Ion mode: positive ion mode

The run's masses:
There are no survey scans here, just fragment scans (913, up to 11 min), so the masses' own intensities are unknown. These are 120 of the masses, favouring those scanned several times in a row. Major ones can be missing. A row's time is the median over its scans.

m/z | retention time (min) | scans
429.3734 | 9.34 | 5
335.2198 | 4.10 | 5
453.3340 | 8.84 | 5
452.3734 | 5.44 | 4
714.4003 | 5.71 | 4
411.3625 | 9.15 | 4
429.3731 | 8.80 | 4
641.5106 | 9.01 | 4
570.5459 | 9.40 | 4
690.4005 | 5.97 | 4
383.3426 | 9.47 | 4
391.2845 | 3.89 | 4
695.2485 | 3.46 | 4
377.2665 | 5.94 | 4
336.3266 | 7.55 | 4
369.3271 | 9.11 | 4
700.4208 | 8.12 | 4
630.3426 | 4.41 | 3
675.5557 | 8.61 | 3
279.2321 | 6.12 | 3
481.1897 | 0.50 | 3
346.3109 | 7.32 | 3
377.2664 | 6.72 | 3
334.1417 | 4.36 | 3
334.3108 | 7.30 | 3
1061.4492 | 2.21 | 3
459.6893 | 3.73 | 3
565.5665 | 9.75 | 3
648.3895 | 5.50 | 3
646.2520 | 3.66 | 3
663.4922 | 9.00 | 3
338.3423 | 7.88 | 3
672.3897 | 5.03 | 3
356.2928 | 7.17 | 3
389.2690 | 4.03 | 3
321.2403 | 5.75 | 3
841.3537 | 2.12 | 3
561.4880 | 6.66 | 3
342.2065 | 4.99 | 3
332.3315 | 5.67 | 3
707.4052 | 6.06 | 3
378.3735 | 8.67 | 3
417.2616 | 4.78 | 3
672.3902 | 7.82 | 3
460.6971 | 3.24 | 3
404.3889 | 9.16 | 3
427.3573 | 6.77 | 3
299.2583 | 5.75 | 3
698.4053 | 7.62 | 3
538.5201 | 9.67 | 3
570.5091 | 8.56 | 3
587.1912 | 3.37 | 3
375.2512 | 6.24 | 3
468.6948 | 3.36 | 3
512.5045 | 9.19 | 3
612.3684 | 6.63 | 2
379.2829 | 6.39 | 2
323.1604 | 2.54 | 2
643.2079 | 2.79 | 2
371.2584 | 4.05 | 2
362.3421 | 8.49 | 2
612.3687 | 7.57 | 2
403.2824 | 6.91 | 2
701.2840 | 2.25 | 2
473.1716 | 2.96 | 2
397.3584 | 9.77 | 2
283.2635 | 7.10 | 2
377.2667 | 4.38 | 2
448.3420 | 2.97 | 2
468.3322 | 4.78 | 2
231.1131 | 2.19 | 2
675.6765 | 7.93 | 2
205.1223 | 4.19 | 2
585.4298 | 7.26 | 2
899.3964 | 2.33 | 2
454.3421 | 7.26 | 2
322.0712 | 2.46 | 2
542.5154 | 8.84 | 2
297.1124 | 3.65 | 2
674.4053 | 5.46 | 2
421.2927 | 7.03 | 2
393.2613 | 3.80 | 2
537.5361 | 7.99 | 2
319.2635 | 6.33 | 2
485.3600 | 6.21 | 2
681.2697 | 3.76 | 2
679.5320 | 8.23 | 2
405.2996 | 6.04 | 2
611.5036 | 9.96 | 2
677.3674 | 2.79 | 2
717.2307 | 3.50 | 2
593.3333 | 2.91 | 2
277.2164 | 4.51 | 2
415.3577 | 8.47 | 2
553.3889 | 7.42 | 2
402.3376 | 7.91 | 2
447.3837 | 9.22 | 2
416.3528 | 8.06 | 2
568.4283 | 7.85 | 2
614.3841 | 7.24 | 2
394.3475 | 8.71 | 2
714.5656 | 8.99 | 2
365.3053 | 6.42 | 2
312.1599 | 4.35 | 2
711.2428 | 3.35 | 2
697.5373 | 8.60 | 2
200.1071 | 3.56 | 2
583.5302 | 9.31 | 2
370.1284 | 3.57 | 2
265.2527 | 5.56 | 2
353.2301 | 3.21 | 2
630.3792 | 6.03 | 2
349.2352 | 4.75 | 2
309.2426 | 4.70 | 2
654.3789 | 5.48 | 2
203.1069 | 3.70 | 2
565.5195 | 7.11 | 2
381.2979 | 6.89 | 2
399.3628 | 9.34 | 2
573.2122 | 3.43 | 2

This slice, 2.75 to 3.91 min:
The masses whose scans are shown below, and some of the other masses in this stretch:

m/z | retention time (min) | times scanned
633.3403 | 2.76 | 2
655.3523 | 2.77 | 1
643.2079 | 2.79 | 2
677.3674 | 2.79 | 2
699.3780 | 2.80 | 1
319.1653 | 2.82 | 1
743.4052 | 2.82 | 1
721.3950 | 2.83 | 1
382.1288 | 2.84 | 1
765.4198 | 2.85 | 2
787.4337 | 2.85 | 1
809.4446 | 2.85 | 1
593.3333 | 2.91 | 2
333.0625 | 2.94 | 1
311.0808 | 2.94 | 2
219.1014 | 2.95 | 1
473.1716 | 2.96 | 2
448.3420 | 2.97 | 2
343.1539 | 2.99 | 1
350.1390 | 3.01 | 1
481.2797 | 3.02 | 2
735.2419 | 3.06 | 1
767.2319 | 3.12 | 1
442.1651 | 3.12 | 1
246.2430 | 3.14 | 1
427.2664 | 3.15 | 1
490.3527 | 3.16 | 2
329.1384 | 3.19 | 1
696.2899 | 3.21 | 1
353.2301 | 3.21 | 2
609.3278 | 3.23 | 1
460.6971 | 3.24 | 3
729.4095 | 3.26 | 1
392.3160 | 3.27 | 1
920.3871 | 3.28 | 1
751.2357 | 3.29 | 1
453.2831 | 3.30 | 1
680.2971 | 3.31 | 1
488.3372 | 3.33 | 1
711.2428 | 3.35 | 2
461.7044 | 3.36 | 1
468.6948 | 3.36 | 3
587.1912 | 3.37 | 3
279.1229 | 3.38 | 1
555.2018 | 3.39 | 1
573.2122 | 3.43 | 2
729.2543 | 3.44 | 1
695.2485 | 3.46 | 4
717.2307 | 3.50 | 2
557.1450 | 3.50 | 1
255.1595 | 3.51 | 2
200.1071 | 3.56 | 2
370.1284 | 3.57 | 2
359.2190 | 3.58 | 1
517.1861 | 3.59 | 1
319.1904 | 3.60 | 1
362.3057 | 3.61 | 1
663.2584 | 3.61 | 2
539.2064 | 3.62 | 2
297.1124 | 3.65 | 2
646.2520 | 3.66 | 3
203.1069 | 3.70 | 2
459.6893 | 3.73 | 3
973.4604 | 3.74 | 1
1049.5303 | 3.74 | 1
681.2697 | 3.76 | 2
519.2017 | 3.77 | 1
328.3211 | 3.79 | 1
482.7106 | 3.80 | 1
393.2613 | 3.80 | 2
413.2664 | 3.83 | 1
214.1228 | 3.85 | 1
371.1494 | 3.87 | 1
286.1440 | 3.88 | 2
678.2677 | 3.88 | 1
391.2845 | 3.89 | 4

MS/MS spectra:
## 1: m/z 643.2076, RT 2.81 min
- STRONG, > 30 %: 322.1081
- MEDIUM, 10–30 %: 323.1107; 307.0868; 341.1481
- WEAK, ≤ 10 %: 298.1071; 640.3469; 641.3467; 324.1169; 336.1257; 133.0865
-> Possibly a dimer of the ion at 322.1081. Ranked ion formulas (unconfirmed): C33H34F3N2O6S+ 0.95. If right, neutral C33H33F3N2O6S, [M+H]+.

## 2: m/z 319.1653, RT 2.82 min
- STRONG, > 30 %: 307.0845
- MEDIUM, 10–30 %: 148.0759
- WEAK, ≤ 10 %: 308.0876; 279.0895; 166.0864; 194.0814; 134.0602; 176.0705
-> The ion is C17H23N2O4+. A better scan would help confirm this. Some main peaks are unassigned, so the spectrum may be mixed.

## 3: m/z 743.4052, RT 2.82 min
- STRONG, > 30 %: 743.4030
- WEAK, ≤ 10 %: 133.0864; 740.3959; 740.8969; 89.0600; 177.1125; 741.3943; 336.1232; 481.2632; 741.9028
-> By mass alone: 133.0864 C6H13O3+, 89.0600 C4H9O2+. Possible markers: 133.0864 (polyethylene glycol unit), 89.0600 (polyethylene glycol unit).

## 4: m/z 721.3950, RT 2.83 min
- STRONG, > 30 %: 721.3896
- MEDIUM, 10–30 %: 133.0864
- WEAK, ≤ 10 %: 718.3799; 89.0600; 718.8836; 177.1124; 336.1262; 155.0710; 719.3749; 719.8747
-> By mass alone: 155.0710 C8H11O3+, 133.0864 C6H13O3+, 89.0600 C4H9O2+. Possible markers: 133.0864 (polyethylene glycol unit), 89.0600 (polyethylene glycol unit).

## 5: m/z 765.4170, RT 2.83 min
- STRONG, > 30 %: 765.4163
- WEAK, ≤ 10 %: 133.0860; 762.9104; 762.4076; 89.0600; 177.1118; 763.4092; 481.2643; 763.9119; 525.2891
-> By mass alone: 133.0860 C6H13O3+, 89.0600 C4H9O2+. Possible markers: 133.0860 (polyethylene glycol unit), 89.0600 (polyethylene glycol unit).

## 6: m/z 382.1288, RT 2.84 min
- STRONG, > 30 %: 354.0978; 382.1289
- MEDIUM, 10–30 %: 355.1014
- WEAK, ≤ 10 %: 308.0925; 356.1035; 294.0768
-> Ion formula probably C21H20NO6+.
Annotated peaks: 308.0925 C18H14NO4+ loss of C3H6O2 | 354.0978 C19H16NO6+ loss of C2H4 | 382.1289 C21H20NO6+ (precursor)

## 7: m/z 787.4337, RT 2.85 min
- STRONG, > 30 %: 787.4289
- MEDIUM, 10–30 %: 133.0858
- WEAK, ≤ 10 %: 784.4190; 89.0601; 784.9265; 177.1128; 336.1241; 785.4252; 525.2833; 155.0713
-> By mass alone: 133.0858 C6H13O3+, 89.0601 C4H9O2+. Possible markers: 133.0858 (polyethylene glycol unit), 89.0601 (polyethylene glycol unit).

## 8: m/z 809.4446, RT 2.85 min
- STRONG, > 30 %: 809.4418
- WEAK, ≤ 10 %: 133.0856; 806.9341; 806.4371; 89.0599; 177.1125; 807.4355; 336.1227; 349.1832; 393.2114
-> By mass alone: 133.0856 C6H13O3+, 89.0599 C4H9O2+. Possible markers: 133.0856 (polyethylene glycol unit), 89.0599 (polyethylene glycol unit).

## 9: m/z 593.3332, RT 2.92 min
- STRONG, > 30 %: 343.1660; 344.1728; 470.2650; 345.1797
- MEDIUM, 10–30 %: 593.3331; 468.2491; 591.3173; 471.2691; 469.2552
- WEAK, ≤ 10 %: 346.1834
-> C33H45N4O6+; most likely C33H44N4O6 as [M+H]+. No structure assigned.
Annotated peaks: 343.1660 C19H23N2O4+ | 344.1728 C19H24N2O4+• | 468.2491 C26H34N3O5+ | 470.2650 C26H36N3O5+ | 593.3331 C33H45N4O6+ (precursor)
Chance of each structure for C33H44N4O6 [M+H]+: 12% CCC1=C(C)C(=O)NC1CC1=NC(=Cc2[nH]c(CC3NC(=O)C(CC)C3C)c(C)c2CCC(=O)O)C(CCC(=O)O)=C1C (in silico) | 4% CCC=C(C)C(Cc1[nH]c(C=C2N=C(CC3NC(=O)C(C)=C3CC)C(C)=C2CCC(=O)O)c(CCC(=O)O)c1C)NC=O | 84% something else

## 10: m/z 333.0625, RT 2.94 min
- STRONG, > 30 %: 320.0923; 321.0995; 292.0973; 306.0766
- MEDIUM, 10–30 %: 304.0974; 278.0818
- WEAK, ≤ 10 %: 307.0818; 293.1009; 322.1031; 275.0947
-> Ion formula probably C12H14N4NaO4S+. A better scan would help confirm this. Some main peaks are unassigned, so the spectrum may be mixed.

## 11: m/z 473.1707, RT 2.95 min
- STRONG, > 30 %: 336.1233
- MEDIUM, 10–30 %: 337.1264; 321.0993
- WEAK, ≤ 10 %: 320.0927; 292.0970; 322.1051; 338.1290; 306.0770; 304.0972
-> Ion formula probably C27H25N2O6+.
Annotated peaks: 292.0970 C18H14NO3+ | 320.0927 C19H14NO4+ | 321.0993 C19H15NO4+• | 336.1233 C20H18NO4+

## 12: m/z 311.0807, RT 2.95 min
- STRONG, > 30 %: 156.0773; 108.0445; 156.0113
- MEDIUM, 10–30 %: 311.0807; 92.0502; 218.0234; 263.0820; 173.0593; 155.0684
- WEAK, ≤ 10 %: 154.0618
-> Likely Sulfadimethoxine, COc1cc(NS(=O)(=O)c2ccc(N)cc2)nc(OC)n1 (C12H14N4O4S, [M+H]+).
Annotated peaks: 92.0502 C6H6N+ from *c1ccc(N)cc1 | 108.0445 C6H6NO+ | 154.0618 C6H8N3O2+ from *Nc1cc(OC)nc(OC)n1 | 155.0684 C6H9N3O2+• | 156.0113 C6H6NO2S+ from *S(=O)(=O)c1ccc(N)cc1 | 156.0773 C6H10N3O2+ from *Nc1cc(OC)nc(OC)n1 | 218.0234 C6H8N3O4S+ from *S(=O)(=O)Nc1cc(OC)nc(OC)n1 | 311.0807 C12H15N4O4S+ (precursor)
Chance of each structure for C12H14N4O4S [M+H]+: 75% Sulfadimethoxine, COc1cc(NS(=O)(=O)c2ccc(N)cc2)nc(OC)n1 | 9% sulphamoprine, COc1cc(OC)nc(NS(=O)(=O)c2ccc(N)cc2)n1 | 5% Sulfadoxine, COc1ncnc(NS(=O)(=O)c2ccc(N)cc2)c1OC | 11% something else

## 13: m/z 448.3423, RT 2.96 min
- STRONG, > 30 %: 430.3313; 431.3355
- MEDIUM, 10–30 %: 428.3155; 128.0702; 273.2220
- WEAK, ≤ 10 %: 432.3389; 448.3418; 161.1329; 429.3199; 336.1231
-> The ion is C27H46NO4+.
Annotated peaks: 128.0702 C6H10NO2+ | 161.1329 C12H17+ | 273.2220 C19H29O+ | 430.3313 C27H44NO3+ loss of H2O | 448.3418 C27H46NO4+ (precursor)

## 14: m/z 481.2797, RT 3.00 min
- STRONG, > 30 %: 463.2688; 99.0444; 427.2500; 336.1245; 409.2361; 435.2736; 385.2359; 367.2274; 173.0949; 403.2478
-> Ion formula probably C26H41O8+. A better scan would help confirm this.
Annotated peaks: 99.0444 C5H7O2+ | 367.2274 C24H31O3+ | 403.2478 C24H35O5+ loss of C2H6O3 | 435.2736 C25H39O6+ loss of CH2O2 | 463.2688 C26H39O7+ loss of H2O

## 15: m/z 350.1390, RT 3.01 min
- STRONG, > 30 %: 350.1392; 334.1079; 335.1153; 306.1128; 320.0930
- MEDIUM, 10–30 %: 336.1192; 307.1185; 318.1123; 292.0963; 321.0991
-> Level 3: C21H20NO4 | [M]+ | 13-Methylberberine or isomer | [n+]12cc3c(OC)c(OC)ccc3c(C)c1-c1cc3c(cc1CC2)OCO3.
Annotated peaks: 292.0963 C18H14NO3+ loss of C3H6O | 306.1128 C19H16NO3+ loss of C2H4O | 318.1123 C20H16NO3+ loss of CH4O | 320.0930 C19H14NO4+ loss of C2H6 | 334.1079 C20H16NO4+ loss of CH4 | 335.1153 C20H17NO4+• | 350.1392 C21H20NO4+ (precursor)

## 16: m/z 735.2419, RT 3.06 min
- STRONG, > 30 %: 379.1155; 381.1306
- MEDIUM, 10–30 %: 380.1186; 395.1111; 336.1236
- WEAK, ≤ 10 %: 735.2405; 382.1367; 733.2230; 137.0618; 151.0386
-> Ion formula probably C40H40NaO12+.
Annotated peaks: 151.0386 C8H7O3+ | 379.1155 C20H20NaO6+ | 381.1306 C20H22NaO6+ | 395.1111 C20H20NaO7+ | 735.2405 C40H40NaO12+ (precursor)

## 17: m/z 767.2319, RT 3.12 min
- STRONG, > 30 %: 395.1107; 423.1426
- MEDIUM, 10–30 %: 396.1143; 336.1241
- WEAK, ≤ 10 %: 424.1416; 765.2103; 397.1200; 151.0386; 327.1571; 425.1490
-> Ion formula probably C40H40NaO14+.
Annotated peaks: 395.1107 C20H20NaO7+ | 423.1426 C22H24NaO7+

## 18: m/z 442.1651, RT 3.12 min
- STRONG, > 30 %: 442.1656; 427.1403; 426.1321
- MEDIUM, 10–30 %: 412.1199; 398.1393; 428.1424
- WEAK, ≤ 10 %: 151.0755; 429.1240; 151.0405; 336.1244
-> C27H24NO5+; most likely C27H23NO5 as [M+H]+. No structure assigned.

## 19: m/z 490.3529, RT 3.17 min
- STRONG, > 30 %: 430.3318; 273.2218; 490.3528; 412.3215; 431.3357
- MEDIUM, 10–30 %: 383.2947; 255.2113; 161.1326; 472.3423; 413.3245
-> The ion is C29H48NO5+. Likely class: Steroids and steroid derivatives.
Annotated peaks: 161.1326 C12H17+ | 255.2113 C19H27+ | 273.2218 C19H29O+ | 383.2947 C26H39O2+ | 412.3215 C27H42NO2+ loss of C2H6O3 | 430.3318 C27H44NO3+ loss of C2H4O2 | 472.3423 C29H46NO4+ loss of H2O | 490.3528 C29H48NO5+ (precursor)

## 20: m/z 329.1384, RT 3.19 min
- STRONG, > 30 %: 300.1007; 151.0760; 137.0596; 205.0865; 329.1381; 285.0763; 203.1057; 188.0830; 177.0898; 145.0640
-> The ion is C19H21O5+.
Annotated peaks: 137.0596 C8H9O2+ | 151.0760 C9H11O2+ | 188.0830 C12H12O2+• | 205.0865 C12H13O3+ | 285.0763 C16H13O5+ loss of C3H8 | 329.1381 C19H21O5+ (precursor)

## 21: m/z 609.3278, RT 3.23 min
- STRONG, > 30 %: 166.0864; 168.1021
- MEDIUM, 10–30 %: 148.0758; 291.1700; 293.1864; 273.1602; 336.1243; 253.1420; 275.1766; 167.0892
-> C33H45N4O7+; most likely C33H44N4O7 as [M+H]+. No structure assigned.
Annotated peaks: 148.0758 C9H10NO+ | 166.0864 C9H12NO2+ | 168.1021 C9H14NO2+ | 253.1420 C12H19N3O3+• | 273.1602 C16H21N2O2+ | 275.1766 C16H23N2O2+ | 291.1700 C16H23N2O3+ | 293.1864 C16H25N2O3+ | 336.1243 C20H18NO4+
Chance of each structure for C33H44N4O7 [M+H]+: 10% CCC1=C(C)C(Cc2[nH]c(Cc3[nH]c(CC4NC(=O)C(C)=C4CCO)c(C)c3CCC(=O)O)c(CCC(=O)O)c2C)NC1=O | 90% something else

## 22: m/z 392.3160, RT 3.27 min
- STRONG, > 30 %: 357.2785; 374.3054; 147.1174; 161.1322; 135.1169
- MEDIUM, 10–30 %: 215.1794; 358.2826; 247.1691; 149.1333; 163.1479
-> Tentatively CC(CCC(=O)O)C1CCC2C3C(O)CC4CC(N)CCC4(C)C3CCC12C or a related isomer (C24H41NO3, [M+H]+).
Annotated peaks: 135.1169 C10H15+ | 147.1174 C11H15+ | 149.1333 C11H17+ | 161.1322 C12H17+ | 163.1479 C12H19+ | 215.1794 C16H23+ | 247.1691 C16H23O2+ | 357.2785 C24H37O2+ loss of H2O + NH3 | 374.3054 C24H40NO2+ loss of H2O
Chance of each structure for C24H41NO3 [M+H]+: 11% CC(CCC(=O)O)C1CCC2C3C(O)CC4CC(N)CCC4(C)C3CCC12C | 8% CC(CCC(=O)O)C1CCC2C3CCC4CC(N)CCC4(C)C3CC(O)C12C | 81% something else

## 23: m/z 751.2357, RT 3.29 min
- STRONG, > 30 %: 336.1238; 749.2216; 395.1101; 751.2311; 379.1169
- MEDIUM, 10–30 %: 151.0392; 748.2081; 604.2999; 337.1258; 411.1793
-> Ranked ion formulas (unconfirmed): C38H48BrN4O3S2+ 0.10.

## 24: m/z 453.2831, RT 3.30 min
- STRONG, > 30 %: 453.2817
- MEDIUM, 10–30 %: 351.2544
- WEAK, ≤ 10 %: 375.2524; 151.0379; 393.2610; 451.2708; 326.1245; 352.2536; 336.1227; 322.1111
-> Ion formula probably C23H42NaO7+.

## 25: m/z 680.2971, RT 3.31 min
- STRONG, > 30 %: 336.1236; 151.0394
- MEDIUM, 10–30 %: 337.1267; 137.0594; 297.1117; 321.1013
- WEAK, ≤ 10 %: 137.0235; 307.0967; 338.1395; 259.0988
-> No confident match or formula.

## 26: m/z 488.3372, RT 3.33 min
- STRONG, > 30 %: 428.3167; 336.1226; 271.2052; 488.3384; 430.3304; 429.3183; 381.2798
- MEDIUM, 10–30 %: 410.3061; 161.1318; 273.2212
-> C29H46NO5+; most likely C29H45NO5 as [M+H]+. No structure assigned. Likely class: Steroids and steroid derivatives.
Annotated peaks: 161.1318 C12H17+ | 271.2052 C19H27O+ | 273.2212 C19H29O+ | 381.2798 C26H37O2+ | 410.3061 C27H40NO2+ loss of C2H6O3 | 428.3167 C27H42NO3+ loss of C2H4O2 | 488.3384 C29H46NO5+ (precursor)

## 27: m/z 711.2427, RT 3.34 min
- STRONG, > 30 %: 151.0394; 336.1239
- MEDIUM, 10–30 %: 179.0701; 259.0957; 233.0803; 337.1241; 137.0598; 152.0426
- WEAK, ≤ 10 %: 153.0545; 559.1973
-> Ion formula probably C40H39O12+. A better scan would help confirm this.
Annotated peaks: 137.0598 C8H9O2+ | 151.0394 C8H7O3+ | 153.0545 C8H9O3+ | 179.0701 C10H11O3+ | 233.0803 C13H13O4+ | 559.1973 C32H31O9+

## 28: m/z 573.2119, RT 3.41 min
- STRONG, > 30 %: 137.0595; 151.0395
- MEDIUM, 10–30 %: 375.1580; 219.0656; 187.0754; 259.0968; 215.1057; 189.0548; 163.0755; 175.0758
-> Ion formula probably C33H33O9+.
Annotated peaks: 137.0595 C8H9O2+ | 151.0395 C8H7O3+ | 163.0755 C10H11O2+ | 175.0758 C11H11O2+ | 187.0754 C12H11O2+ | 189.0548 C11H9O3+ | 219.0656 C12H11O4+ | 259.0968 C15H15O4+

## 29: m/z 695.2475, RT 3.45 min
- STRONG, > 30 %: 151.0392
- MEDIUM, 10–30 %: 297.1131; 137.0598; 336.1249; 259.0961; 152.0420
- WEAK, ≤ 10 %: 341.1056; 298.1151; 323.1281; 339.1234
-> The ion is C40H39O11+.
Annotated peaks: 137.0598 C8H9O2+ | 151.0392 C8H7O3+ | 259.0961 C15H15O4+ | 297.1131 C18H17O4+ | 323.1281 C20H19O4+ | 339.1234 C20H19O5+

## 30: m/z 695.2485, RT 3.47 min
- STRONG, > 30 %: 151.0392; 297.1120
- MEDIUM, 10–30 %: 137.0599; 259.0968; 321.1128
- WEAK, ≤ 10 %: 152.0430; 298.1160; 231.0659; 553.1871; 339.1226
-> The ion is C40H39O11+.
Annotated peaks: 137.0599 C8H9O2+ | 151.0392 C8H7O3+ | 231.0659 C13H11O4+ | 259.0968 C15H15O4+ | 297.1120 C18H17O4+ | 321.1128 C20H17O4+ | 339.1226 C20H19O5+ | 553.1871 C33H29O8+

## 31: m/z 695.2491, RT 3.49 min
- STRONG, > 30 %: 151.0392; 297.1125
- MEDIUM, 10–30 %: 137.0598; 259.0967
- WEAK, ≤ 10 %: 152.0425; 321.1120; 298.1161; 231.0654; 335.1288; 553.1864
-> The ion is C40H39O11+.
Annotated peaks: 137.0598 C8H9O2+ | 151.0392 C8H7O3+ | 231.0654 C13H11O4+ | 259.0967 C15H15O4+ | 297.1125 C18H17O4+ | 321.1120 C20H17O4+ | 335.1288 C21H19O4+ | 553.1864 C33H29O8+

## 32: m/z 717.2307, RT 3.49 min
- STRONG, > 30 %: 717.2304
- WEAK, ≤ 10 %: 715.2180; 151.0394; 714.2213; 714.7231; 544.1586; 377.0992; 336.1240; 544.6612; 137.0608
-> The ion is C40H38NaO11+. This ion alone may not settle the call.

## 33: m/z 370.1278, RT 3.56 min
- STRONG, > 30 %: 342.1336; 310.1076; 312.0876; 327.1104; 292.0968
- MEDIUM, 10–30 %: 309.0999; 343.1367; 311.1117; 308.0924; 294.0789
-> C20H20NO6+; most likely C20H19NO6 as [M+H]+. No structure assigned.
Annotated peaks: 292.0968 C18H14NO3+ loss of C2H6O3 | 308.0924 C18H14NO4+ loss of C2H6O2 | 309.0999 C18H15NO4+• | 310.1076 C18H16NO4+ loss of C2H4O2 | 312.0876 C17H14NO5+ loss of C3H6O | 327.1104 C18H17NO5+• | 342.1336 C19H20NO5+ loss of CO
Chance of each structure for C20H19NO6 [M+H]+: 8% COc1ccc(C=C2c3cc4c(cc3CCN2C=O)OCO4)c(O)c1OC | 4% COc1c(O)ccc(-c2ccc3cc(O)c(O)cc3c2N(C)C=O)c1OC (in silico) | 88% something else

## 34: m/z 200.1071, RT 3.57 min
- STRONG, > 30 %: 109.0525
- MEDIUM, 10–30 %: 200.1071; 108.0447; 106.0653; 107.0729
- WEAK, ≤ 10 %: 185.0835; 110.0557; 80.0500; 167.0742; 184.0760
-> C13H14NO+; most likely C13H13NO as [M+H]+. No structure assigned.
Annotated peaks: 80.0500 C5H6N+ | 106.0653 C7H8N+ loss of C6H6O | 107.0729 C7H9N+• | 108.0447 C6H6NO+ loss of C7H8 | 109.0525 C6H7NO+• | 200.1071 C13H14NO+ (precursor)

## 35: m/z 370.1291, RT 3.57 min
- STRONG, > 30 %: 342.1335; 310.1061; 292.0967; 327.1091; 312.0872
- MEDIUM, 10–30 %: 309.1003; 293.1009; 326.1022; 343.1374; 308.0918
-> C20H20NO6+; most likely C20H19NO6 as [M+H]+. No structure assigned.
Annotated peaks: 292.0967 C18H14NO3+ loss of C2H6O3 | 308.0918 C18H14NO4+ loss of C2H6O2 | 309.1003 C18H15NO4+• | 312.0872 C17H14NO5+ loss of C3H6O | 326.1022 C18H16NO5+ loss of C2H4O | 342.1335 C19H20NO5+ loss of CO
Chance of each structure for C20H19NO6 [M+H]+: 8% COc1ccc(C=C2c3cc4c(cc3CCN2C=O)OCO4)c(O)c1OC | 4% COc1c(O)ccc(-c2ccc3cc(O)c(O)cc3c2N(C)C=O)c1OC (in silico) | 88% something else

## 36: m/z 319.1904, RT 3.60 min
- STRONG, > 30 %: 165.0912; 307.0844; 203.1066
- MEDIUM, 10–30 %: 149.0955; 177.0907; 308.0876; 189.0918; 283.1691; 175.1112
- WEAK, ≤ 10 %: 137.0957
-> C19H27O4+; most likely C19H26O4 as [M+H]+. No structure assigned.
Annotated peaks: 137.0957 C9H13O+ | 149.0955 C10H13O+ | 165.0912 C10H13O2+ | 175.1112 C12H15O+ | 177.0907 C11H13O2+ | 189.0918 C12H13O2+ | 203.1066 C13H15O2+ | 283.1691 C19H23O2+ loss of 2 H2O

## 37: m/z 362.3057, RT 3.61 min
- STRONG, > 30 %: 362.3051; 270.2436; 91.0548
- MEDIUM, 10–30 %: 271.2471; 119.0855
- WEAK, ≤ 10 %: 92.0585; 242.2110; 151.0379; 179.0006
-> The ion is C23H40NO2+.
Annotated peaks: 91.0548 C7H7+ | 119.0855 C9H11+ | 270.2436 C16H32NO2+ loss of C7H8 | 362.3051 C23H40NO2+ (precursor)

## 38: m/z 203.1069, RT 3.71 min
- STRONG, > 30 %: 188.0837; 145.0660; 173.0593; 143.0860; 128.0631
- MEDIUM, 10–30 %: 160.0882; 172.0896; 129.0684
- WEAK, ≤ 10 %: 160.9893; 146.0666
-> The ion is C13H15O2+. This ion alone may not settle the call.
Annotated peaks: 128.0631 C10H8+• | 143.0860 C11H11+ loss of C2H4O2 | 160.0882 C11H12O+• | 173.0593 C11H9O2+ loss of C2H6 | 188.0837 C12H12O2+•

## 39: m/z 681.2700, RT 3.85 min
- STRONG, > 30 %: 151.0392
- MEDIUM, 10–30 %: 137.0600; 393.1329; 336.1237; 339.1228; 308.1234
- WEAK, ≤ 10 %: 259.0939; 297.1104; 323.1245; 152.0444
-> Tentatively Ramonanin B, (rel)-, C=C1C(c2ccc(O)c(OC)c2)OC(c2ccc(O)c(OC)c2)C12CCC1=C(C2)C(c2ccc(O)c(OC)c2)OC1c1ccc(O)c(OC)c1 (C40H40O10, [M+H]+). Likely class: Diarylheptanoids.
Annotated peaks: 137.0600 C8H9O2+ | 151.0392 C8H7O3+ | 339.1228 C20H19O5+ | 393.1329 C23H21O6+
Chance of each structure for C40H40O10 [M+H]+: 68% Ramonanin B, (rel)-, C=C1C(c2ccc(O)c(OC)c2)OC(c2ccc(O)c(OC)c2)C12CCC1=C(C2)C(c2ccc(O)c(OC)c2)OC1c1ccc(O)c(OC)c1 | 32% something else

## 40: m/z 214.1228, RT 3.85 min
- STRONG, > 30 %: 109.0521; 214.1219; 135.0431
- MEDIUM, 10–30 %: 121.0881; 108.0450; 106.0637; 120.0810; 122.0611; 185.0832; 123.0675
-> C14H16NO+; most likely C14H15NO as [M+H]+. No structure assigned.
Annotated peaks: 108.0450 C6H6NO+ | 109.0521 C6H7NO+• | 120.0810 C8H10N+ loss of C6H6O | 121.0881 C8H11N+• | 122.0611 C7H8NO+ loss of C7H8 | 123.0675 C7H9NO+• | 185.0832 C12H11NO+• | 214.1219 C14H16NO+ (precursor)
Chance of each structure for C14H15NO [M+H]+: 6% 4-(2,5-dimethylanilino)phenol, Cc1ccc(C)c(Nc2ccc(O)cc2)c1 | 6% 4-(3,5-dimethylanilino)phenol, Cc1cc(C)cc(Nc2ccc(O)cc2)c1 | 6% 4-(2,4-dimethylanilino)phenol, Cc1ccc(Nc2ccc(O)cc2)c(C)c1 | 3% 4-(2,6-dimethylanilino)phenol, Cc1cccc(C)c1Nc1ccc(O)cc1 | 79% something else

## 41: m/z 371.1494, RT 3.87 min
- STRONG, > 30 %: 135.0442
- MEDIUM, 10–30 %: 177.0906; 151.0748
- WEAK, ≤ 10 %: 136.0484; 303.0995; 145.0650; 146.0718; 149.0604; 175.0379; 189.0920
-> Tentatively Kusunokinin, COc1ccc(CC2COC(=O)C2Cc2ccc3c(c2)OCO3)cc1OC (C21H22O6, [M+H]+). Likely class: Furanoid lignans.
Annotated peaks: 135.0442 C8H7O2+ | 145.0650 C10H9O+ | 149.0604 C9H9O2+ | 151.0748 C9H11O2+ | 177.0906 C11H13O2+
Chance of each structure for C21H22O6 [M+H]+: 67% Kusunokinin, COc1ccc(CC2COC(=O)C2Cc2ccc3c(c2)OCO3)cc1OC | 4% COc1ccc(CC2COC(=O)C2Cc2cccc3c2OCO3)cc1OC | 29% something else

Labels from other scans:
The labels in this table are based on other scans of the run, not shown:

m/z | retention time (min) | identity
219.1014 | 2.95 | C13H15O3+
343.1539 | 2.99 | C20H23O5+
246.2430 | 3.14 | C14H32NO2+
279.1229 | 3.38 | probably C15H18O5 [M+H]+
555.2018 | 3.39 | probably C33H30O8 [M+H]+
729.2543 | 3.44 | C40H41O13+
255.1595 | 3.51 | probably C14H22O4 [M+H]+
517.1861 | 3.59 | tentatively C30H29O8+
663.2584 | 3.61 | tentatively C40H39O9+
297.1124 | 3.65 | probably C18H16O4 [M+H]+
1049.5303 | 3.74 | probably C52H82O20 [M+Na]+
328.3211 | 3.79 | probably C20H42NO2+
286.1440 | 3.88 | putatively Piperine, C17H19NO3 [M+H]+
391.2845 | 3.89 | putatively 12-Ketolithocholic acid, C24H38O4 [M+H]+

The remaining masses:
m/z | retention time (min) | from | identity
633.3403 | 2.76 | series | probably a PEG-type polymer or detergent, one of a series with steps of C2H4O
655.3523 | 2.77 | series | probably a PEG-type polymer or detergent, one of a series with steps of C2H4O
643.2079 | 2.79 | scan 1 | not assigned
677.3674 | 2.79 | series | probably a PEG-type polymer or detergent, one of a series with steps of C2H4O
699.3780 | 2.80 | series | probably a PEG-type polymer or detergent, one of a series with steps of C2H4O
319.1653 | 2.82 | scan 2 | probably C17H23N2O4+ (the spectrum may be mixed)
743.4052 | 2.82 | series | probably a PEG-type polymer or detergent, one of a series with steps of C2H4O
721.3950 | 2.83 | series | probably a PEG-type polymer or detergent, one of a series with steps of C2H4O
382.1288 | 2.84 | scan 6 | tentatively C21H20NO6+
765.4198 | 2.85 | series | probably a PEG-type polymer or detergent, one of a series with steps of C2H4O
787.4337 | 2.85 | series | probably a PEG-type polymer or detergent, one of a series with steps of C2H4O
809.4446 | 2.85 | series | probably a PEG-type polymer or detergent, one of a series with steps of C2H4O
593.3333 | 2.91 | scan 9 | probably C33H44N4O6 [M+H]+
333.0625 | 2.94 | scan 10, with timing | probably [M+Na]+ of the molecule that gives 311.0808 (likely Sulfadimethoxine), often an added standard
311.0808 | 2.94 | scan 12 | likely Sulfadimethoxine, C12H14N4O4S [M+H]+, often an added standard
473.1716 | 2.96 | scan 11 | tentatively C27H25N2O6+
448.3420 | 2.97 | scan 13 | C27H46NO4+
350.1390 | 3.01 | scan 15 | tentatively 13-Methylberberine or an isomer, C21H20NO4 [M]+
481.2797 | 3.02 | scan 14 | tentatively C26H41O8+
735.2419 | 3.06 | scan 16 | tentatively C40H40NaO12+
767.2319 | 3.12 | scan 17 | tentatively C40H40NaO14+
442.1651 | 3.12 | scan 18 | probably C27H23NO5 [M+H]+
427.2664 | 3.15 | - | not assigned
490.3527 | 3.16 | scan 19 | C29H48NO5+
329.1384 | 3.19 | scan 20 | C19H21O5+
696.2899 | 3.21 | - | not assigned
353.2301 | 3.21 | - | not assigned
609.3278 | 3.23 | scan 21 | probably C33H44N4O7 [M+H]+
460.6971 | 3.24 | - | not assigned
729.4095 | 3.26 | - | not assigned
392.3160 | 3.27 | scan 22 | tentatively CC(CCC(=O)O)C1CCC2C3C(O)CC4CC(N)CCC4(C)C3CCC12C or an isomer, C24H41NO3 [M+H]+
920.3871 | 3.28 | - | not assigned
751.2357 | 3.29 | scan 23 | not assigned
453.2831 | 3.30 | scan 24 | tentatively C23H42NaO7+
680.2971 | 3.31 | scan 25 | not assigned
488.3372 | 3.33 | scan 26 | probably C29H45NO5 [M+H]+
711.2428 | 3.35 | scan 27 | tentatively C40H39O12+
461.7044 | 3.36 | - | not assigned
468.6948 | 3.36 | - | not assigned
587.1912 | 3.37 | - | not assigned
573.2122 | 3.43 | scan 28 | tentatively C33H33O9+
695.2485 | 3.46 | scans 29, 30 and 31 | C40H39O11+
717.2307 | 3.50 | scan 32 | probably C40H38NaO11+
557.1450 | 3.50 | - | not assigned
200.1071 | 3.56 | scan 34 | probably C13H13NO [M+H]+
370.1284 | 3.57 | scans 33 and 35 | probably C20H19NO6 [M+H]+
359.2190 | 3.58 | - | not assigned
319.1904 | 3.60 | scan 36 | probably C19H26O4 [M+H]+
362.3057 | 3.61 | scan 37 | C23H40NO2+
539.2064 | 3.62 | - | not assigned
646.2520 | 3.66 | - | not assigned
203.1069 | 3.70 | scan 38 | probably C13H15O2+
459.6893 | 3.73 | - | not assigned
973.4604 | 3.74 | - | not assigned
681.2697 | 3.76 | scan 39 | tentatively Ramonanin B, (rel)-, C40H40O10 [M+H]+
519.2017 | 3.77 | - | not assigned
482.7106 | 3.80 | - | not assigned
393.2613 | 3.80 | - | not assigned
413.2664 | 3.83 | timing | probably [M+Na]+ of the molecule that gives 391.2845 (putatively 12-Ketolithocholic acid)
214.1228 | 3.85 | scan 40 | probably C14H15NO [M+H]+
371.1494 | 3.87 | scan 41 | tentatively Kusunokinin, C21H22O6 [M+H]+
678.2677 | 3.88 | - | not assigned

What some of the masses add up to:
- At 2.94 min, 2 masses probably come from one molecule, likely Sulfadimethoxine (C12H14N4O4S), often an added standard: 311.0808 [M+H]+ and 333.0625 [M+Na]+.
- At 3.89 min, 2 masses probably come from one molecule, putatively 12-Ketolithocholic acid (C24H38O4): 391.2845 [M+H]+ and 413.2664 [M+Na]+.